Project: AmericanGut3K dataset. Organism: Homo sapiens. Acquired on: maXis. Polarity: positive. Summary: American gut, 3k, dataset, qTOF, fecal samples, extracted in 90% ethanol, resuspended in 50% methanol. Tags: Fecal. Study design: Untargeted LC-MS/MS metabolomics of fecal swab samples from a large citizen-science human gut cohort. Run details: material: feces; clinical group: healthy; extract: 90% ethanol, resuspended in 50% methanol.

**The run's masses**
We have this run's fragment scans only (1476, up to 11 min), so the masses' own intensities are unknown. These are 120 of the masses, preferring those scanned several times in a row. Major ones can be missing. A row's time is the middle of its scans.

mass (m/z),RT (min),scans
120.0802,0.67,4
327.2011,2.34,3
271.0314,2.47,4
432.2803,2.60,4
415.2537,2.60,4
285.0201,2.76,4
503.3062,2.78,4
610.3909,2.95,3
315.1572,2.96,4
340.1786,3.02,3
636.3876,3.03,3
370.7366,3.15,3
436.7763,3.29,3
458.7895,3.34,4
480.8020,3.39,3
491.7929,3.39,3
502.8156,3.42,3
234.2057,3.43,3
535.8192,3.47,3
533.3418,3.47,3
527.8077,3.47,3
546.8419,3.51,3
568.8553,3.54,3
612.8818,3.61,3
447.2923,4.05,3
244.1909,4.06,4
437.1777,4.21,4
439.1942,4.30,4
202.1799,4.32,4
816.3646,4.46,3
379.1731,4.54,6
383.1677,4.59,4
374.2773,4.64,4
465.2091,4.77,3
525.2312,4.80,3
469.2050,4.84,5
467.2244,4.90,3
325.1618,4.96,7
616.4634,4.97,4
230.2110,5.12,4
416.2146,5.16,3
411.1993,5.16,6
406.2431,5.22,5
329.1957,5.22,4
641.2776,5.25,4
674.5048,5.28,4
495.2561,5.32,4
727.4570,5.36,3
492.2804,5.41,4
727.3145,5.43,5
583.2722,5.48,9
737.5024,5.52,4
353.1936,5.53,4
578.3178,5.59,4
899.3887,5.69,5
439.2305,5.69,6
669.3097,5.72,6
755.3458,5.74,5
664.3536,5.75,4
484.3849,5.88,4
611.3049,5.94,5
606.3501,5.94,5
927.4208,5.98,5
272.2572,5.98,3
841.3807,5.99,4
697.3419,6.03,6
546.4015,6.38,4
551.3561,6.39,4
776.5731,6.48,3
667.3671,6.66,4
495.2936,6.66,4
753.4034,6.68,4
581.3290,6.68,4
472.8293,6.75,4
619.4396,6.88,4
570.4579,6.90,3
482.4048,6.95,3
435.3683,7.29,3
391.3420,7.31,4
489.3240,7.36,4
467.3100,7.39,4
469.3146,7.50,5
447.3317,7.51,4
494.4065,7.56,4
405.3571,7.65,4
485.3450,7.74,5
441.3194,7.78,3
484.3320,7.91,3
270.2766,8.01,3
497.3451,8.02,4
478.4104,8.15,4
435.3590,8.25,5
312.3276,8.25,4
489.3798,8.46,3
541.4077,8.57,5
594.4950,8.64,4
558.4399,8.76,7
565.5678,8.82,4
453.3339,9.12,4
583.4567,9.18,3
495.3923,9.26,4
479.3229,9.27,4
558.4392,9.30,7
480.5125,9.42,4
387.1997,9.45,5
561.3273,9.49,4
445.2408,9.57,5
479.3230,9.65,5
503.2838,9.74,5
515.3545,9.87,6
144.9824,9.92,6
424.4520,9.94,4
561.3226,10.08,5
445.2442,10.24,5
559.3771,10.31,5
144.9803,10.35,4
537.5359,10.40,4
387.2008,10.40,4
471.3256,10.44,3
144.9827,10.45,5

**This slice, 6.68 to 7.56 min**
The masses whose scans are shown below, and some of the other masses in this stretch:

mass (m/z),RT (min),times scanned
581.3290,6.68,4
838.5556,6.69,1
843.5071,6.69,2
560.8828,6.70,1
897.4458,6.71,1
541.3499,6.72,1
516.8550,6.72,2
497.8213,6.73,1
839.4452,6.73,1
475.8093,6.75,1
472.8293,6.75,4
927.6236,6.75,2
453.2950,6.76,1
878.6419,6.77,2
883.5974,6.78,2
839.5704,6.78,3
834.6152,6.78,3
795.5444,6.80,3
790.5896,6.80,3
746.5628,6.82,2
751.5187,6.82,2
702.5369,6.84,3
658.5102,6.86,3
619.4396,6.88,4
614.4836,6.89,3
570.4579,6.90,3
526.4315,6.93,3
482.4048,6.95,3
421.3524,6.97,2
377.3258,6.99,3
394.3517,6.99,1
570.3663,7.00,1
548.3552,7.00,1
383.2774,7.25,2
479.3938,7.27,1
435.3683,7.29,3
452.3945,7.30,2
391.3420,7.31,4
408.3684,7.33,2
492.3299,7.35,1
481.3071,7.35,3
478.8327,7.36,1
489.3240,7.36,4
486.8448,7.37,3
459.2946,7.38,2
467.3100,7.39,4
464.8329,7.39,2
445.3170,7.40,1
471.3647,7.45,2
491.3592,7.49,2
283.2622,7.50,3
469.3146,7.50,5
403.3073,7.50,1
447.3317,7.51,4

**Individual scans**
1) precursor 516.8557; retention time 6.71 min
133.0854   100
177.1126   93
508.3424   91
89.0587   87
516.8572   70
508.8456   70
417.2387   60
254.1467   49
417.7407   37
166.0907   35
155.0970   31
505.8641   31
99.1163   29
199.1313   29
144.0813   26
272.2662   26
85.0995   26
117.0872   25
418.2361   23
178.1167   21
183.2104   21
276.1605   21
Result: Fragments with one fitting formula: 144.0813 C10H10N+, 99.1163 C7H15+, 89.0587 C4H9O2+. Commonly read as 89.0587 (polyethylene glycol unit), though other structures fit.

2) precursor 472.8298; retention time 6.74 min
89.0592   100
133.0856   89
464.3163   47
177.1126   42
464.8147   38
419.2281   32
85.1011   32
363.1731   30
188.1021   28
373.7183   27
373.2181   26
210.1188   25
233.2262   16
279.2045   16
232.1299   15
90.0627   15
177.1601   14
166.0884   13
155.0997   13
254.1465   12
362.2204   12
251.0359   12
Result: Fragments with one fitting formula: 89.0592 C4H9O2+, 85.1011 C6H13+. Commonly read as 89.0592 (polyethylene glycol unit), though other structures fit.

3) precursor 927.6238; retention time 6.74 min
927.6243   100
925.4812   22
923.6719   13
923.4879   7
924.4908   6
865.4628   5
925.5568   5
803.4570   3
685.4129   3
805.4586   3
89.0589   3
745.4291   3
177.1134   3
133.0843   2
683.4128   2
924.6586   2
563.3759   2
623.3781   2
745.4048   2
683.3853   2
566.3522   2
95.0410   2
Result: Fragments with one fitting formula: 89.0589 C4H9O2+.

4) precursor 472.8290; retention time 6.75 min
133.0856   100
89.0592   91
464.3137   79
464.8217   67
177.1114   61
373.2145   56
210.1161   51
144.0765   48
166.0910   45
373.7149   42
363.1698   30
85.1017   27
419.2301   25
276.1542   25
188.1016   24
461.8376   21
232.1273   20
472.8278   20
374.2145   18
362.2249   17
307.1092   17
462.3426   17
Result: Fragments with one fitting formula: 89.0592 C4H9O2+, 85.1017 C6H13+. Commonly read as 89.0592 (polyethylene glycol unit), though other structures fit.

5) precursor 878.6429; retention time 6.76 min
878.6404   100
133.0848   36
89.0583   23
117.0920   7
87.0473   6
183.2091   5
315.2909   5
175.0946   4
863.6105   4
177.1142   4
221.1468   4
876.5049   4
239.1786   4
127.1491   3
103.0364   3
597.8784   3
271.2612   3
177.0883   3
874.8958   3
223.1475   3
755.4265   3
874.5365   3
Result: Best ion formula, uncertain: C43H92NO16+. A better scan would help confirm this.

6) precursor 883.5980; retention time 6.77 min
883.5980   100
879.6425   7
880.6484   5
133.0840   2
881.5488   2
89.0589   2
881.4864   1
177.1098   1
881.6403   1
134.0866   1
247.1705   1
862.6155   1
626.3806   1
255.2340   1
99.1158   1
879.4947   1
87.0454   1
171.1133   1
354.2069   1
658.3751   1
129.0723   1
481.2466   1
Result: Best ion formula, uncertain: C43H88NaO16+. This ion alone may not settle the call.

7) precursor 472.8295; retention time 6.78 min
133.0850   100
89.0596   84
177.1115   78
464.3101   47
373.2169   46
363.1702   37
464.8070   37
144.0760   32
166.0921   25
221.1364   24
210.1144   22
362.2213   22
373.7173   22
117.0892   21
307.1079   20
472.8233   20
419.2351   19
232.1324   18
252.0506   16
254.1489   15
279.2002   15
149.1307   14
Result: Fragments with one fitting formula: 144.0760 C5H10N3O2+, 89.0596 C4H9O2+. Commonly read as 89.0596 (polyethylene glycol unit), though other structures fit.

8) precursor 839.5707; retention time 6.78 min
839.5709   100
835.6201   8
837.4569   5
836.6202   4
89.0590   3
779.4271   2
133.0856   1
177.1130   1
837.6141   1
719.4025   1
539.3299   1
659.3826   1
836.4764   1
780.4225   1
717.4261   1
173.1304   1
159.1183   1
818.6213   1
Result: Best ion formula, uncertain: C41H84NaO15+. This ion alone may not settle the call.

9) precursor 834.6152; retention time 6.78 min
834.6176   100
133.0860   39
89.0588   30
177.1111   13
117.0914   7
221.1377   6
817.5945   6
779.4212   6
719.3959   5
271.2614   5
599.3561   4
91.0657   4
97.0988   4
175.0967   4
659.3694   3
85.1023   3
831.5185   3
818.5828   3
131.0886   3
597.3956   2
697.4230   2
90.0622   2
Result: Best ion formula, uncertain: C41H88NO15+.
Structure candidates for C41H84O15 [M+NH4]+, most likely first: CCCCCCCCCCCCCOCCOCCOCCOCCOCCOCCOCCOCCOCCOCCOCCOCCOCCOCCO, p=0.32; CC(C)CCCCCCCCCCOCCOCCOCCOCCOCCOCCOCCOCCOCCOCCOCCOCCOCCOCCO, p=0.05; other, p=0.63
Peaks: 834.6176 C41H88NO15+ (precursor); 818.5828 C40H84NO15+ (CH4 lost); 271.2614 C17H35O2+; 221.1377 C10H21O5+; 175.0967 C8H15O4+; 133.0860 C6H13O3+; 117.0914 C6H13O2+; 89.0588 C4H9O2+

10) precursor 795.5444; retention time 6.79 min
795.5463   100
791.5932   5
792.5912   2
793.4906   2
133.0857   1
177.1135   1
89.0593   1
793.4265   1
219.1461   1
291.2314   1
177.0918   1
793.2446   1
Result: Best ion formula, uncertain: C39H80NaO14+. This ion alone may not settle the call.

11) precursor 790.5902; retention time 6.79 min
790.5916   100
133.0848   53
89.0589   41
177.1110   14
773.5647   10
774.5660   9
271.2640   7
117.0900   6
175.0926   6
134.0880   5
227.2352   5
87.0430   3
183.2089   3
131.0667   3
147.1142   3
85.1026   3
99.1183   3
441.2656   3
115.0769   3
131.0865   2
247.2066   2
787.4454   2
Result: C39H84NO14+; most likely C39H80O14 as [M+NH4]+. No structure assigned. Class: Organooxygen compounds.
Structure candidates for C39H80O14 [M+NH4]+, most likely first: CCCCCCCCCCCCCOCCOCCOCCOCCOCCOCCOCCOCCOCCOCCOCCOCCOCCO, p=0.37; CC(C)CCCCCCCCCCOCCOCCOCCOCCOCCOCCOCCOCCOCCOCCOCCOCCOCCO, p=0.06; other, p=0.57
Peaks: 790.5916 C39H84NO14+ (precursor); 773.5647 C39H81O14+ (NH3 lost); 271.2640 C17H35O2+; 247.2066 C17H27O+; 227.2352 C15H31O+; 133.0848 C6H13O3+; 117.0900 C6H13O2+; 89.0589 C4H9O2+; 87.0430 C4H7O2+

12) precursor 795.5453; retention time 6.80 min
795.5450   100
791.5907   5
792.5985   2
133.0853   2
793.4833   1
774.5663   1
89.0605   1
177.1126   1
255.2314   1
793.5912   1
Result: Elutes with scan 11, and together they fit one molecule, C39H80O14, as [M+NH4]+ there and [M+Na]+ here. So this ion is probably C39H80NaO14+.

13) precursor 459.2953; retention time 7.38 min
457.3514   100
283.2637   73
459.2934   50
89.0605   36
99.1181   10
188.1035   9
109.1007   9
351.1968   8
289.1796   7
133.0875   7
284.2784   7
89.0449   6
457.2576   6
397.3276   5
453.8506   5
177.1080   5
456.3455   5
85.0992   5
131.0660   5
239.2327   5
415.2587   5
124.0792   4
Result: Best ion formula, uncertain: C24H43O8+. A better scan would help confirm this.
Peaks: 459.2934 C24H43O8+ (precursor); 283.2637 C18H35O2+; 109.1007 C8H13+; 89.0605 C4H9O2+

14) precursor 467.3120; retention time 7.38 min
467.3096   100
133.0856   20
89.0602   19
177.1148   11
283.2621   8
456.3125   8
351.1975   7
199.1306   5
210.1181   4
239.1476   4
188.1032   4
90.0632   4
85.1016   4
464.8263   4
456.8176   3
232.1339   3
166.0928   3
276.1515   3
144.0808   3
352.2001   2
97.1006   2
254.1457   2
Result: Best ion formula, uncertain: C23H48O7P+. A better scan would help confirm this.

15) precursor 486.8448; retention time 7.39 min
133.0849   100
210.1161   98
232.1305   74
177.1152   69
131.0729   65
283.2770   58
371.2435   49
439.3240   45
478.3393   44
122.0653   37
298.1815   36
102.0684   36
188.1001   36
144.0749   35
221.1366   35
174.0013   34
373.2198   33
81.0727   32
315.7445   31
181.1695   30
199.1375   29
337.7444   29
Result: Not annotated.

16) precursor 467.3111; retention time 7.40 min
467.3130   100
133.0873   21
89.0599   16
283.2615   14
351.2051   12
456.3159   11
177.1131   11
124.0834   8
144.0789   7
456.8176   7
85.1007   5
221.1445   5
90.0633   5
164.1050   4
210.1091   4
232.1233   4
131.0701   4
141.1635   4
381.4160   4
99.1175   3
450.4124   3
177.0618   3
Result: Best ion formula, uncertain: C23H48O7P+. A better scan would help confirm this.

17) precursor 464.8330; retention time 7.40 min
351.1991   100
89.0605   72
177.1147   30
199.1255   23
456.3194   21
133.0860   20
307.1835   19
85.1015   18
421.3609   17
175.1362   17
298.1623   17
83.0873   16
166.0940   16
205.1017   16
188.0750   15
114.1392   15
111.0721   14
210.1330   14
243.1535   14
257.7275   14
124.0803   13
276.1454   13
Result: Fragments with one fitting formula: 133.0860 C6H13O3+, 89.0605 C4H9O2+, 85.1015 C6H13+. Commonly read as 133.0860 (polyethylene glycol unit), 89.0605 (polyethylene glycol unit), though other structures fit.

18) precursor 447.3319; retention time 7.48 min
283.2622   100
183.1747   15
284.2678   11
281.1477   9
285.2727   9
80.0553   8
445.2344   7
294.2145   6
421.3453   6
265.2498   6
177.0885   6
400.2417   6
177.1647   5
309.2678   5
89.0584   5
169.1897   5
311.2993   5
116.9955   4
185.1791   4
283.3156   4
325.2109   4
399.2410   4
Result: Best ion formula, uncertain: C24H47O7+. A better scan would help confirm this.
Structure candidates for C24H46O7 [M+H]+, most likely first: 2-[2-[2-(2-hexadecanoyloxyethoxy)ethoxy]ethoxy]acetic acid, CCCCCCCCCCCCCCCC(=O)OCCOCCOCCOCC(=O)O, p=0.15; CCCCCCC(O)CCCCCCCCCCC(=O)OC(CO)C1OCC(O)C1O, p=0.03; CCCCCCCCCCCCCCCC(=O)OCCOCC(O)C1OCC(O)C1O, p=0.03; other, p=0.79
Peaks: 283.2622 C18H35O2+; 183.1747 C12H23O+

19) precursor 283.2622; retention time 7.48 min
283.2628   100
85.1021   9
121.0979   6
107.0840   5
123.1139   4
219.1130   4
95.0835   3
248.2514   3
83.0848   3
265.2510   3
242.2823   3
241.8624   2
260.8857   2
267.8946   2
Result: Best ion formula, uncertain: C18H35O2+. A better scan would help confirm this.

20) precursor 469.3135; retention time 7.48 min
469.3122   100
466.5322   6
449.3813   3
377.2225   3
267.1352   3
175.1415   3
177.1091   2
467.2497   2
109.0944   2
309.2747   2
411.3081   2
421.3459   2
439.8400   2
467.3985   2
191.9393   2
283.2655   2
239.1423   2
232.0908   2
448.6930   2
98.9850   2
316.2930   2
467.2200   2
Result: Best ion formula, uncertain: C26H45O7+. A better scan would help confirm this.

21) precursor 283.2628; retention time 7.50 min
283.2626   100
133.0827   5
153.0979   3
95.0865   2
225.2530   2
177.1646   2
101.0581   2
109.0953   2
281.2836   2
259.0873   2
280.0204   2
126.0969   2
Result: Best ion formula, uncertain: C18H35O2+.

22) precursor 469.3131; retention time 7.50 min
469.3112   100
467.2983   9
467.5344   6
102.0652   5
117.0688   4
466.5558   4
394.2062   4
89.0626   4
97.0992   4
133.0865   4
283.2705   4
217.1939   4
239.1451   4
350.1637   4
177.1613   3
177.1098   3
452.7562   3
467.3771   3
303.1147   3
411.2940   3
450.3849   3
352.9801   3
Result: Fragments with one fitting formula: 133.0865 C6H13O3+, 117.0688 C9H9+, 102.0652 C3H8N3O+. Commonly read as 133.0865 (polyethylene glycol unit), though other structures fit.

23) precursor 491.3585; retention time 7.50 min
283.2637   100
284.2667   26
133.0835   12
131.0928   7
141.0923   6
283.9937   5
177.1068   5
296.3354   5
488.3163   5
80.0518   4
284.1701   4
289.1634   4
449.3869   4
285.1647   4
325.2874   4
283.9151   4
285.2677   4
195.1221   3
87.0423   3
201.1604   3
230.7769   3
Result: [M+H]+ of C26H50O8; a weak lead is CCCCCCCCCCCCCCCC(=O)OCCOCCOCCOCCOCC(=O)O or something close to it. A better scan would help confirm this.
Peaks: 289.1634 C14H25O6+; 283.2637 C18H35O2+

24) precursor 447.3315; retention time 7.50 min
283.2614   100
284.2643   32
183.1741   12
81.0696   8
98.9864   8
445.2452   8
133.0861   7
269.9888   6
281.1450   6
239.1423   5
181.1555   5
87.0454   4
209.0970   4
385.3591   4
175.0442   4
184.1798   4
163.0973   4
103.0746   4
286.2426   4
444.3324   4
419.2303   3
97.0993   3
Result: C24H47O7+; most likely C24H46O7 as [M+H]+. No structure assigned.
Structure candidates for C24H46O7 [M+H]+, most likely first: 2-[2-[2-(2-hexadecanoyloxyethoxy)ethoxy]ethoxy]acetic acid, CCCCCCCCCCCCCCCC(=O)OCCOCCOCCOCC(=O)O, p=0.46; CCCCCCCCCCCCCCCC(=O)OCCOCC(O)C1OCC(O)C1O, p=0.06; other, p=0.48
Peaks: 283.2614 C18H35O2+; 239.1423 C17H19O+; 183.1741 C12H23O+; 81.0696 C6H9+

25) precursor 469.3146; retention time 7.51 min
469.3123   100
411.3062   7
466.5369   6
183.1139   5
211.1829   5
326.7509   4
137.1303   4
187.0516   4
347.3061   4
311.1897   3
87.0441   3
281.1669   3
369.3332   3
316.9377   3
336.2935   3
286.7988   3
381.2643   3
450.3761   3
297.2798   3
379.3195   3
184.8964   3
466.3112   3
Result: Comes out with scan 24, and the two masses fit one molecule, C24H46O7, as [M+H]+ there and [M+Na]+ here. From this scan alone: Best ion formula, uncertain: C26H45O7+. A better scan would help confirm this.

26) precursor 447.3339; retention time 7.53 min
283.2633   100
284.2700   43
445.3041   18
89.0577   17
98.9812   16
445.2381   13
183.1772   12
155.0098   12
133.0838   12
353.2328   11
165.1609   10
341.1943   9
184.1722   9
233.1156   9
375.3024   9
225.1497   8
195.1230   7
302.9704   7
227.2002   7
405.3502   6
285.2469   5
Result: Best ion formula, uncertain: C24H47O7+. A better scan would help confirm this.
Structure candidates for C24H46O7 [M+H]+, most likely first: 2-[2-[2-(2-hexadecanoyloxyethoxy)ethoxy]ethoxy]acetic acid, CCCCCCCCCCCCCCCC(=O)OCCOCCOCCOCC(=O)O, p=0.15; CCCCCCC(O)CCCCCCCCCCC(=O)OC(CO)C1OCC(O)C1O, p=0.03; CCCCCCCCCCCCCCCC(=O)OCCOCC(O)C1OCC(O)C1O, p=0.03; other, p=0.79
Peaks: 283.2633 C18H35O2+; 233.1156 C14H17O3+; 227.2002 C14H27O2+; 195.1230 C8H19O5+

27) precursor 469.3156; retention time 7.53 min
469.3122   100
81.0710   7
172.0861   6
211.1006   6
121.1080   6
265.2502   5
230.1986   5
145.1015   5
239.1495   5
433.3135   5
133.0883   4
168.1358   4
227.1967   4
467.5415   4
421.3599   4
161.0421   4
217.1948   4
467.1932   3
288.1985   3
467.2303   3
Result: Appears at about the same time as scan 24, and together they fit one molecule, C24H46O7, as [M+H]+ there and [M+Na]+ here. Going by this scan only: Best ion formula, uncertain: C26H45O7+. A better scan would help confirm this.

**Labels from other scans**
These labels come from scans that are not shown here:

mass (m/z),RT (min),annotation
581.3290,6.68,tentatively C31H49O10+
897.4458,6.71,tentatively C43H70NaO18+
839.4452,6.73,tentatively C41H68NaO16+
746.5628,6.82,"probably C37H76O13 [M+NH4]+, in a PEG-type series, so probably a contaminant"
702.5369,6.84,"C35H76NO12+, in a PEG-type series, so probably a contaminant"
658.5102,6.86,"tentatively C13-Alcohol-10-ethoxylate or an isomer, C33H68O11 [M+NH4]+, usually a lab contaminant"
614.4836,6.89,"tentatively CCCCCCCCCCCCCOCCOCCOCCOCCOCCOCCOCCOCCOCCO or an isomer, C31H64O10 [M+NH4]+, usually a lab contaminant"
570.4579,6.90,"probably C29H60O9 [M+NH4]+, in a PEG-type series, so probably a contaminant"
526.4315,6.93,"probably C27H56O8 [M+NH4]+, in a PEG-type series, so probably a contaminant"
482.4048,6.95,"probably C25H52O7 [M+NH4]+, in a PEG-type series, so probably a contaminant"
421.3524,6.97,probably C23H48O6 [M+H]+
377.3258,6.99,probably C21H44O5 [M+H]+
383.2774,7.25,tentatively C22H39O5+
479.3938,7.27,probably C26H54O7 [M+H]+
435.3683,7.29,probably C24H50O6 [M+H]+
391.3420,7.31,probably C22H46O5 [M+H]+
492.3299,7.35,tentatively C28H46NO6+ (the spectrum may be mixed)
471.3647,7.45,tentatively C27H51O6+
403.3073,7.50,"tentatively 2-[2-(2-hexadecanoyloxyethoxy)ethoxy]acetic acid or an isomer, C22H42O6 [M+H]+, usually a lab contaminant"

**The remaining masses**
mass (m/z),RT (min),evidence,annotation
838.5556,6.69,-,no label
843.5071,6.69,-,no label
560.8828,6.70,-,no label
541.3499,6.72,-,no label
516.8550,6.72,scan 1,no label
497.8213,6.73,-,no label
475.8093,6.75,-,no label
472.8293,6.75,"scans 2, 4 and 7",no label
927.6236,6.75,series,"probably an ethoxylated polymer, one of a series with steps of C2H4O"
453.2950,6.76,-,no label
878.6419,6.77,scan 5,"tentatively C43H92NO16+, in a PEG-type series, so probably a contaminant"
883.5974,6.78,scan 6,"tentatively C43H88NaO16+, in a PEG-type series, so probably a contaminant"
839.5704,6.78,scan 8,"tentatively C41H84NaO15+, in a PEG-type series, so probably a contaminant"
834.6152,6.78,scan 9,"tentatively C41H88NO15+, in a PEG-type series, so probably a contaminant"
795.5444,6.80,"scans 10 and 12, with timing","probably [M+Na]+ of the molecule that gives 790.5896 (C39H80O14), in a PEG-type series, so probably a contaminant"
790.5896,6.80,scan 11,"probably C39H80O14 [M+NH4]+, in a PEG-type series, so probably a contaminant"
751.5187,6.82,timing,"probably [M+Na]+ of the molecule that gives 746.5628 (C37H76O13), in a PEG-type series, so probably a contaminant"
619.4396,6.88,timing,"probably [M+Na]+ of the molecule that gives 614.4836 (tentatively CCCCCCCCCCCCCOCCOCCOCCOCCOCCOCCOCCOCCOCCO or an isomer), usually a lab contaminant"
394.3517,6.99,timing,probably [M+NH4]+ of the molecule that gives 377.3258 (C21H44O5)
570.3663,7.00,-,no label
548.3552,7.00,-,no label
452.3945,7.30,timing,probably [M+NH4]+ of the molecule that gives 435.3683 (C24H50O6)
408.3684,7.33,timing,probably [M+NH4]+ of the molecule that gives 391.3420 (C22H46O5)
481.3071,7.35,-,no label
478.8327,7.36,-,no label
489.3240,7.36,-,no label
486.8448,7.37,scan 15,no label
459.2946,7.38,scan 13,tentatively C24H43O8+
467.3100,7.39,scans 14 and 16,tentatively C23H48O7P+
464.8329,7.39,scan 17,no label
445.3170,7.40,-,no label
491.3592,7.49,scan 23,"tentatively CCCCCCCCCCCCCCCC(=O)OCCOCCOCCOCCOCC(=O)O or an isomer, C26H50O8 [M+H]+, usually a lab contaminant"
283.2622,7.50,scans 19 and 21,tentatively C18H35O2+
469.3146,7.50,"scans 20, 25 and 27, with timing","tentatively C26H45O7+, though it may just be [M+Na]+ of the molecule that gives 447.3317 (C24H46O7)"
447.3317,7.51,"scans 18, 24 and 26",probably C24H46O7 [M+H]+

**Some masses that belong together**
- At 6.80 min, 2 masses probably come from one molecule, C39H80O14, in a PEG-type series, so probably a contaminant: 790.5896 [M+NH4]+ and 795.5444 [M+Na]+.
- At 6.82 min, 2 masses probably come from one molecule, C37H76O13, in a PEG-type series, so probably a contaminant: 746.5628 [M+NH4]+ and 751.5187 [M+Na]+.
- At 6.89 min, 2 masses probably come from one molecule, tentatively CCCCCCCCCCCCCOCCOCCOCCOCCOCCOCCOCCOCCOCCO or an isomer (C31H64O10), usually a lab contaminant: 614.4836 [M+NH4]+ and 619.4396 [M+Na]+.
- At 6.99 min, 2 masses probably come from one molecule, C21H44O5: 377.3258 [M+H]+ and 394.3517 [M+NH4]+.
- At 7.29 min, 2 masses probably come from one molecule, C24H50O6: 435.3683 [M+H]+ and 452.3945 [M+NH4]+.
- At 7.31 min, 2 masses probably come from one molecule, C22H46O5: 391.3420 [M+H]+ and 408.3684 [M+NH4]+.